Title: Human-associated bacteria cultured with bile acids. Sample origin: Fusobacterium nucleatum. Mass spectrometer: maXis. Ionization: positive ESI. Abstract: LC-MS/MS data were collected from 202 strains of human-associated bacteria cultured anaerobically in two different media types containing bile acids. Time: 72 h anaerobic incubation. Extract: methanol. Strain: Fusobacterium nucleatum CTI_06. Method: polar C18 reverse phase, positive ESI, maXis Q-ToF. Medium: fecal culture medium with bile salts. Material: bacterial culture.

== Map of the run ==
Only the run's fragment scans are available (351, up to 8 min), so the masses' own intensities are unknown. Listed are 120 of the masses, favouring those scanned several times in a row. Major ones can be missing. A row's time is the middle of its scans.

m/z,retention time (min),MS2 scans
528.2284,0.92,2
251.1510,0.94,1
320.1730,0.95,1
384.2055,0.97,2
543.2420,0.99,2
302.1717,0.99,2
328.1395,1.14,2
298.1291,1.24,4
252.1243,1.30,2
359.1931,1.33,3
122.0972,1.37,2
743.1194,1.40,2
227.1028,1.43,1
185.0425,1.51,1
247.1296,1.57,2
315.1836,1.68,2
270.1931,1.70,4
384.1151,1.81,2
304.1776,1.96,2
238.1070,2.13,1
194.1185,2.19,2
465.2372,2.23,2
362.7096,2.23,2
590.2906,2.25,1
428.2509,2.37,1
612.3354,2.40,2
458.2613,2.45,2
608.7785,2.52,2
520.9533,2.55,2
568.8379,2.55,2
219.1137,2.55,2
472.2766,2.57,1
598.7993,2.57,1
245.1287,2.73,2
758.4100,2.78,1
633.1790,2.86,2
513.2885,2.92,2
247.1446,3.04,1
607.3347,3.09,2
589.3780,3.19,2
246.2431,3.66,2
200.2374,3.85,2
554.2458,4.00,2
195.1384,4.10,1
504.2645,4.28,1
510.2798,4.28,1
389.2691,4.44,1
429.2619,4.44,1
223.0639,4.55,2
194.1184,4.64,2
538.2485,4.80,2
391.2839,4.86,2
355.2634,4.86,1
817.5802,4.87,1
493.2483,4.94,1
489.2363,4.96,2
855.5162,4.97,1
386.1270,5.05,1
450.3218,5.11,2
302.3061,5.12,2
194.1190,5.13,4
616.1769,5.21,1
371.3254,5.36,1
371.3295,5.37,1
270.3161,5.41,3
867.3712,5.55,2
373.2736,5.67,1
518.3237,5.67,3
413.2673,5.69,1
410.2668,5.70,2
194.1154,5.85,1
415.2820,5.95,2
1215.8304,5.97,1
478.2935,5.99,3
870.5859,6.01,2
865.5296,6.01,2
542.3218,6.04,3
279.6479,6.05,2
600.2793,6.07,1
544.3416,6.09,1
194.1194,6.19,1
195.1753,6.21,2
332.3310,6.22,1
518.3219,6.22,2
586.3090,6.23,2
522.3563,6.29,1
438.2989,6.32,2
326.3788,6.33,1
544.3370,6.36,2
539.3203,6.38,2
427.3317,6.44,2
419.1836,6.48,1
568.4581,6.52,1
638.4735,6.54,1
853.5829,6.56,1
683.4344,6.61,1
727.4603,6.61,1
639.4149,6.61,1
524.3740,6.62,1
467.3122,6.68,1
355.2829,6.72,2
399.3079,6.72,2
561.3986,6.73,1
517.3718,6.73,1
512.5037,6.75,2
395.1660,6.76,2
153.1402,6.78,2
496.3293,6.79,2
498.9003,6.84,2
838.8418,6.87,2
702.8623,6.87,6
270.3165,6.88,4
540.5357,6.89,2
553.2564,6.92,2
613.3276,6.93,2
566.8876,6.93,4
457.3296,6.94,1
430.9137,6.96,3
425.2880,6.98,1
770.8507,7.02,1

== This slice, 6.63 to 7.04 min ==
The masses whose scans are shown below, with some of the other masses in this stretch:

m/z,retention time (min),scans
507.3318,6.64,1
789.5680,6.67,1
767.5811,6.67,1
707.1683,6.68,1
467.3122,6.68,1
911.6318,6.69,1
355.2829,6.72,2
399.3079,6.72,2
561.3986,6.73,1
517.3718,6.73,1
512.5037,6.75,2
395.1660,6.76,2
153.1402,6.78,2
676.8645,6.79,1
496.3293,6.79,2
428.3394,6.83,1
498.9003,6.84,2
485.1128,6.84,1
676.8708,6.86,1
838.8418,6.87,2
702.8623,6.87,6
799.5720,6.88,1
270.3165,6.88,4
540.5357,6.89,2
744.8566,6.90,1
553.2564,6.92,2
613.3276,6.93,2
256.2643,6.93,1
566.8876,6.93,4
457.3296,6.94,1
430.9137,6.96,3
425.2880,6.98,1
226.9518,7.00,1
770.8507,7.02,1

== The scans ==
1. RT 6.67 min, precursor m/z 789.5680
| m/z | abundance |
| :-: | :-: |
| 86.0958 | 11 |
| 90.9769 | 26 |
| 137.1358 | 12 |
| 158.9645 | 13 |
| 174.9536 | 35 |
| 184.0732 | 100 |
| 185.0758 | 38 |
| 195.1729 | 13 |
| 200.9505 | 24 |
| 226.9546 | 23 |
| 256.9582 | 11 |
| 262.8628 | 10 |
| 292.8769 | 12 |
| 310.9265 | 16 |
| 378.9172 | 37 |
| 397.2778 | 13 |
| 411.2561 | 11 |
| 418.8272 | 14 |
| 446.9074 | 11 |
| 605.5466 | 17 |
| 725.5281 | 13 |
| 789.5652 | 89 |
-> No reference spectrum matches. No confident formula. By mass alone: 86.0958 C5H12N+.

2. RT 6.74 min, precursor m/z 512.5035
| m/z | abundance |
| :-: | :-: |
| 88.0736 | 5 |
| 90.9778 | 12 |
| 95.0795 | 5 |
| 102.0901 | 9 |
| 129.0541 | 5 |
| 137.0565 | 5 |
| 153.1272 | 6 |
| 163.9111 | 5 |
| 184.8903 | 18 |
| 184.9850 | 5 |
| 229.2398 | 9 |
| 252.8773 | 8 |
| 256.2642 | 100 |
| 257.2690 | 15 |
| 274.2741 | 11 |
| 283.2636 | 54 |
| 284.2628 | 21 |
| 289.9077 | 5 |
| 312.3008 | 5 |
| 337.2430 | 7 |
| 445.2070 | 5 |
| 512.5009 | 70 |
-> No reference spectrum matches. Candidate ion formulas, none certain: C32H66NO3+, score 0.60. Assuming C32H66NO3+: assigned product ions: 283.2636 C18H35O2+, 274.2741 C16H36NO2+, 256.2642 C16H34NO+, 153.1272 C10H17O+, 129.0541 C6H9O3+.

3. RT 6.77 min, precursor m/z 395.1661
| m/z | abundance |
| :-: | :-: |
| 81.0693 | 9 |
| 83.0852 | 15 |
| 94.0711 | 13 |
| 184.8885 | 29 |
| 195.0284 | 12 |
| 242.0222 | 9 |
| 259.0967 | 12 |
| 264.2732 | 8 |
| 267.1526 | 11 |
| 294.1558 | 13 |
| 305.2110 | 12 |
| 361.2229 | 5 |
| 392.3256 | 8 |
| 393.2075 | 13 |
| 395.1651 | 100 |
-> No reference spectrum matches. No confident formula. By mass alone: 83.0852 C6H11+, 81.0693 C6H9+.

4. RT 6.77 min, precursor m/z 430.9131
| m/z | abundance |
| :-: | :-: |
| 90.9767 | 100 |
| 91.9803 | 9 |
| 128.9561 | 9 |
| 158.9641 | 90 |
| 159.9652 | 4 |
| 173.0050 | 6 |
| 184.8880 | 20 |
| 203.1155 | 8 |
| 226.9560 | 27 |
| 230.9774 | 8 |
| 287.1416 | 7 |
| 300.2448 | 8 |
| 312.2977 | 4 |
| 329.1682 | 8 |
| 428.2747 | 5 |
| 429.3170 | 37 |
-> Reads as salt cluster ion.

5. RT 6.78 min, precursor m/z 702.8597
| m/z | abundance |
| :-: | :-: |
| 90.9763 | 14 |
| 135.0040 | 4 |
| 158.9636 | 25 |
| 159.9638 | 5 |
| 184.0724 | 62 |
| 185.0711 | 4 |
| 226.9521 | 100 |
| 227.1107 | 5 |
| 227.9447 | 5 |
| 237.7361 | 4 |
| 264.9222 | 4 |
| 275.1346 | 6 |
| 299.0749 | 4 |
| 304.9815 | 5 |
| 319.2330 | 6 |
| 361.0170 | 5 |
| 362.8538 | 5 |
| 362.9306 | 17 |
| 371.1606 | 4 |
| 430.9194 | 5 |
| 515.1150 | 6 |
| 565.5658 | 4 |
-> Reads as salt cluster ion. A better scan would help confirm this.

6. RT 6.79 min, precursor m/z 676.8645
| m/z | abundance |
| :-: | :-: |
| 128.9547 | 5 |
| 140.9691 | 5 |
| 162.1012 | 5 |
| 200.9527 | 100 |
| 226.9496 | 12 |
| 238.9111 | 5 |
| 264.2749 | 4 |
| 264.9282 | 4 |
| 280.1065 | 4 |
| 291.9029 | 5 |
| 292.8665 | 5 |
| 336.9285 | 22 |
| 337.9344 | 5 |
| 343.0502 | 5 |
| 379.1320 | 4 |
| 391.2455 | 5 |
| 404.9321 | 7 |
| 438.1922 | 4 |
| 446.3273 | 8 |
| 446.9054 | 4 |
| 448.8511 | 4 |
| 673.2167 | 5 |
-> Reads as inorganic or metal-containing ion. A better scan would help confirm this.

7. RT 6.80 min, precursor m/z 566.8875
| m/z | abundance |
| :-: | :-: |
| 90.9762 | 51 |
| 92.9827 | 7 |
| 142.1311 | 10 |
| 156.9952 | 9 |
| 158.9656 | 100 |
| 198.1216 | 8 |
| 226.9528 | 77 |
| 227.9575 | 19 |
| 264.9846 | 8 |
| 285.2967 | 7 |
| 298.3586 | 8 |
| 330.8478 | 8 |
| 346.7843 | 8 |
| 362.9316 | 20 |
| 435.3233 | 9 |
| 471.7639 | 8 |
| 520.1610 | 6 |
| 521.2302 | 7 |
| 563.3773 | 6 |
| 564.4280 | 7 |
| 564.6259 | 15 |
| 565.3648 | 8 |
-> Reads as salt cluster ion.

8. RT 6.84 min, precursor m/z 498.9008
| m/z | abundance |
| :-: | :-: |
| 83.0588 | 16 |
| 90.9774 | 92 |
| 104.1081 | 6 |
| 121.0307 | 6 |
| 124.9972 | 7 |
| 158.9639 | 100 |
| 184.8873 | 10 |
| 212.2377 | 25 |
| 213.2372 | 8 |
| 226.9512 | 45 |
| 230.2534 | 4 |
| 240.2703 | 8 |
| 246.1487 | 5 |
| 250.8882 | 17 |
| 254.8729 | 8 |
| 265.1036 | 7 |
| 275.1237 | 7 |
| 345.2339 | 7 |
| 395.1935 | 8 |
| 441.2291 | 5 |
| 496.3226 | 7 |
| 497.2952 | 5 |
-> Reads as salt cluster ion.

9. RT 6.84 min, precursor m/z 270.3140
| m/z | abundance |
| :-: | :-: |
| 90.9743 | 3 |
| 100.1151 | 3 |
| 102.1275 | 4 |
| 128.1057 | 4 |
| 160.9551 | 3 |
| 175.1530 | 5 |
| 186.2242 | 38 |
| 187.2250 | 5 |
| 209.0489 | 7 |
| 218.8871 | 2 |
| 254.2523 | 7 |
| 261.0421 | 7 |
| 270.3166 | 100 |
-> The ion is C18H40N+. A better scan would help confirm this.

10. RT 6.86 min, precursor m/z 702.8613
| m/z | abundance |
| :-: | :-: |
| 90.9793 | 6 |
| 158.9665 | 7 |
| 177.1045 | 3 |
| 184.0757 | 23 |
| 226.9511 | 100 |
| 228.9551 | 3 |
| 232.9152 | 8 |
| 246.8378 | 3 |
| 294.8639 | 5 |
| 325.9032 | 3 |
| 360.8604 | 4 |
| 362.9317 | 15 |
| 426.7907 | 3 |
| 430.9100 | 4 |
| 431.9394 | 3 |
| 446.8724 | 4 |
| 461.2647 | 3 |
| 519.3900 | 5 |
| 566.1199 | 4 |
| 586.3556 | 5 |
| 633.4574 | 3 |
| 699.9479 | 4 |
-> Reads as salt cluster ion. A better scan would help confirm this.

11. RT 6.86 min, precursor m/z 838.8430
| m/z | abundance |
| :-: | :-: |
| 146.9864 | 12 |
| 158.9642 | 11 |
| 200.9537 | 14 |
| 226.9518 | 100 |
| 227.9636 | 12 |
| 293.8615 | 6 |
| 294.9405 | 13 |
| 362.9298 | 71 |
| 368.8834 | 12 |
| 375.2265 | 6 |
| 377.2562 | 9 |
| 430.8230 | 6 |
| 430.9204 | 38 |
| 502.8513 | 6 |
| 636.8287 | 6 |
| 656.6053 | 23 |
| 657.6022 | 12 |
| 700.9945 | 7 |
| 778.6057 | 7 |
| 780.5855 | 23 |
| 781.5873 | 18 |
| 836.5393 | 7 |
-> Reads as salt cluster ion. A better scan would help confirm this.

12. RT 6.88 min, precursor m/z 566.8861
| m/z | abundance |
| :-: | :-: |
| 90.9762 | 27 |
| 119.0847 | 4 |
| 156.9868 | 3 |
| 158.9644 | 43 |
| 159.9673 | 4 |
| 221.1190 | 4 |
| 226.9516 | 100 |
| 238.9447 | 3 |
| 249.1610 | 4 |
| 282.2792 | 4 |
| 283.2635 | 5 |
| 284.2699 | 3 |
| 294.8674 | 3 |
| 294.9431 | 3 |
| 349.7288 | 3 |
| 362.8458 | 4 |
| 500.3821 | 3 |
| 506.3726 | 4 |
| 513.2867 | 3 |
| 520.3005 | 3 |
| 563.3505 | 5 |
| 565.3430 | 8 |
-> Reads as salt cluster ion.

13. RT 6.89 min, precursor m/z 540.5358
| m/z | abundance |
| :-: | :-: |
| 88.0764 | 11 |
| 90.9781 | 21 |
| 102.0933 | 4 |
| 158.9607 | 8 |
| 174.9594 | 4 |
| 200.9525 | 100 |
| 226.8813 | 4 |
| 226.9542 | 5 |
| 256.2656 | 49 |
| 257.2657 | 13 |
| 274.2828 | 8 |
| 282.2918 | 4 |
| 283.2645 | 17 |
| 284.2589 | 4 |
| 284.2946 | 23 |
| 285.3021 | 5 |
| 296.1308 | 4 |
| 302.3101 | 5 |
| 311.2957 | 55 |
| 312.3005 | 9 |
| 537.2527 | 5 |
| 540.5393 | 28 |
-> Ion formula probably C34H70NO3+. A better scan would help confirm this.
Peaks:
- 88.0764 = C4H10NO+
- 256.2656 = C16H34NO+
- 283.2645 = C18H35O2+
- 284.2589 = C17H34NO2+
- 284.2946 = C18H38NO+
- 311.2957 = C20H39O2+
- 540.5393 = C34H70NO3+ precursor

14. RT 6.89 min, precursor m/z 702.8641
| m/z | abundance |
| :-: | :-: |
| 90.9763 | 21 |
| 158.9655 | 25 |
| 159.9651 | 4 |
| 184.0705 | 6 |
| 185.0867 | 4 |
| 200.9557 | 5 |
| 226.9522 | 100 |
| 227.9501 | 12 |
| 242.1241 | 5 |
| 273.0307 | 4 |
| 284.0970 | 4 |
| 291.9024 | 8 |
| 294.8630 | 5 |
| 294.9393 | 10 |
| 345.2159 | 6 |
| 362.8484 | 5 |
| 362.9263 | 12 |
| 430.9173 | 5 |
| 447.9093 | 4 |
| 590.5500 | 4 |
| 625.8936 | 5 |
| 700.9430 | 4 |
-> Reads as salt cluster ion.

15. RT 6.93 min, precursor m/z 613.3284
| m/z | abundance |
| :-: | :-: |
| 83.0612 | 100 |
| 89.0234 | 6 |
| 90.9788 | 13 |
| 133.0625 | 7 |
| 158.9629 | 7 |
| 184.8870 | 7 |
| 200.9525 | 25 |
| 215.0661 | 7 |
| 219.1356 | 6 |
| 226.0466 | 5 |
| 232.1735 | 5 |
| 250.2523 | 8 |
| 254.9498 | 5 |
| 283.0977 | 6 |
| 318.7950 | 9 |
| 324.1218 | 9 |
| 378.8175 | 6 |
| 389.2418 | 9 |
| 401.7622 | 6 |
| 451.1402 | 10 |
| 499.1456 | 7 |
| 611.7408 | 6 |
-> Ion formula probably C34H37N12+. A better scan would help confirm this.
Peaks:
- 83.0612 = C4H7N2+
- 219.1356 = C10H15N6+
- 283.0977 = C18H11N4+

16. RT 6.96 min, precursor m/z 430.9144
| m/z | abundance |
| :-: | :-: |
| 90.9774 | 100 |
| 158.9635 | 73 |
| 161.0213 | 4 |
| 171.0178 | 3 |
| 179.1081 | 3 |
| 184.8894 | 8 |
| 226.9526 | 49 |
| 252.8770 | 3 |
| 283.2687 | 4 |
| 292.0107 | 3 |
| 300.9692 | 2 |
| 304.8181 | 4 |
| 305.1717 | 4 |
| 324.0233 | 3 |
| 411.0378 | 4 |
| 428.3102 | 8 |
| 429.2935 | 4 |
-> Reads as salt cluster ion.

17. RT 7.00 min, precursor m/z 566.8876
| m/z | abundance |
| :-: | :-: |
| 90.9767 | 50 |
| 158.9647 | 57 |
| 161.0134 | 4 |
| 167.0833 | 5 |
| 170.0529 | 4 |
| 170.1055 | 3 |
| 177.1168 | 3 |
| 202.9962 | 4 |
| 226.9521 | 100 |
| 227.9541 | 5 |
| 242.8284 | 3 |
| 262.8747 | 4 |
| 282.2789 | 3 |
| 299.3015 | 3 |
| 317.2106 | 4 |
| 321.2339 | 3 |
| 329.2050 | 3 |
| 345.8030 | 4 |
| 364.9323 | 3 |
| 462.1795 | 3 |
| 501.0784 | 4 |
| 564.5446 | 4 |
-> Reads as salt cluster ion.

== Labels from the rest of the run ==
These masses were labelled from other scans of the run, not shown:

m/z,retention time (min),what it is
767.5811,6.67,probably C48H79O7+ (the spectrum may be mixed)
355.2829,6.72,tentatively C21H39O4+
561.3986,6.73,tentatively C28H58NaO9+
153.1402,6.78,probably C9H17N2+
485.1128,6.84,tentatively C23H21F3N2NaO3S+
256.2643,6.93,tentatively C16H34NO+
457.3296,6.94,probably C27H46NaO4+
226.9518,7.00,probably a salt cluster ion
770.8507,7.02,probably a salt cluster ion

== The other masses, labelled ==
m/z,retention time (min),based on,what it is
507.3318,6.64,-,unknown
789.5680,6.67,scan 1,unknown
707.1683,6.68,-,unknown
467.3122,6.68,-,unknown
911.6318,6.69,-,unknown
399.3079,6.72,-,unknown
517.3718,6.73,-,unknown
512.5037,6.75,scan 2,unknown
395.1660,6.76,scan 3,unknown
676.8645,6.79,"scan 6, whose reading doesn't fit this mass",unknown
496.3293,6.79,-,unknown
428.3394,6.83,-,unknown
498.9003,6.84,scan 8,probably a salt cluster ion
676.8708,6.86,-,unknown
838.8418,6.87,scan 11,probably a salt cluster ion
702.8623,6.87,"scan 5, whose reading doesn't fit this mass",unknown
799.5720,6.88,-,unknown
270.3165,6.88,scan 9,probably C18H40N+
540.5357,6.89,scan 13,tentatively C34H70NO3+
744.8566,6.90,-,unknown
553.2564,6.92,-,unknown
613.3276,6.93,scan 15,tentatively C34H37N12+
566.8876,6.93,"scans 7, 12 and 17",probably a salt cluster ion
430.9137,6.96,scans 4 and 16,probably a salt cluster ion
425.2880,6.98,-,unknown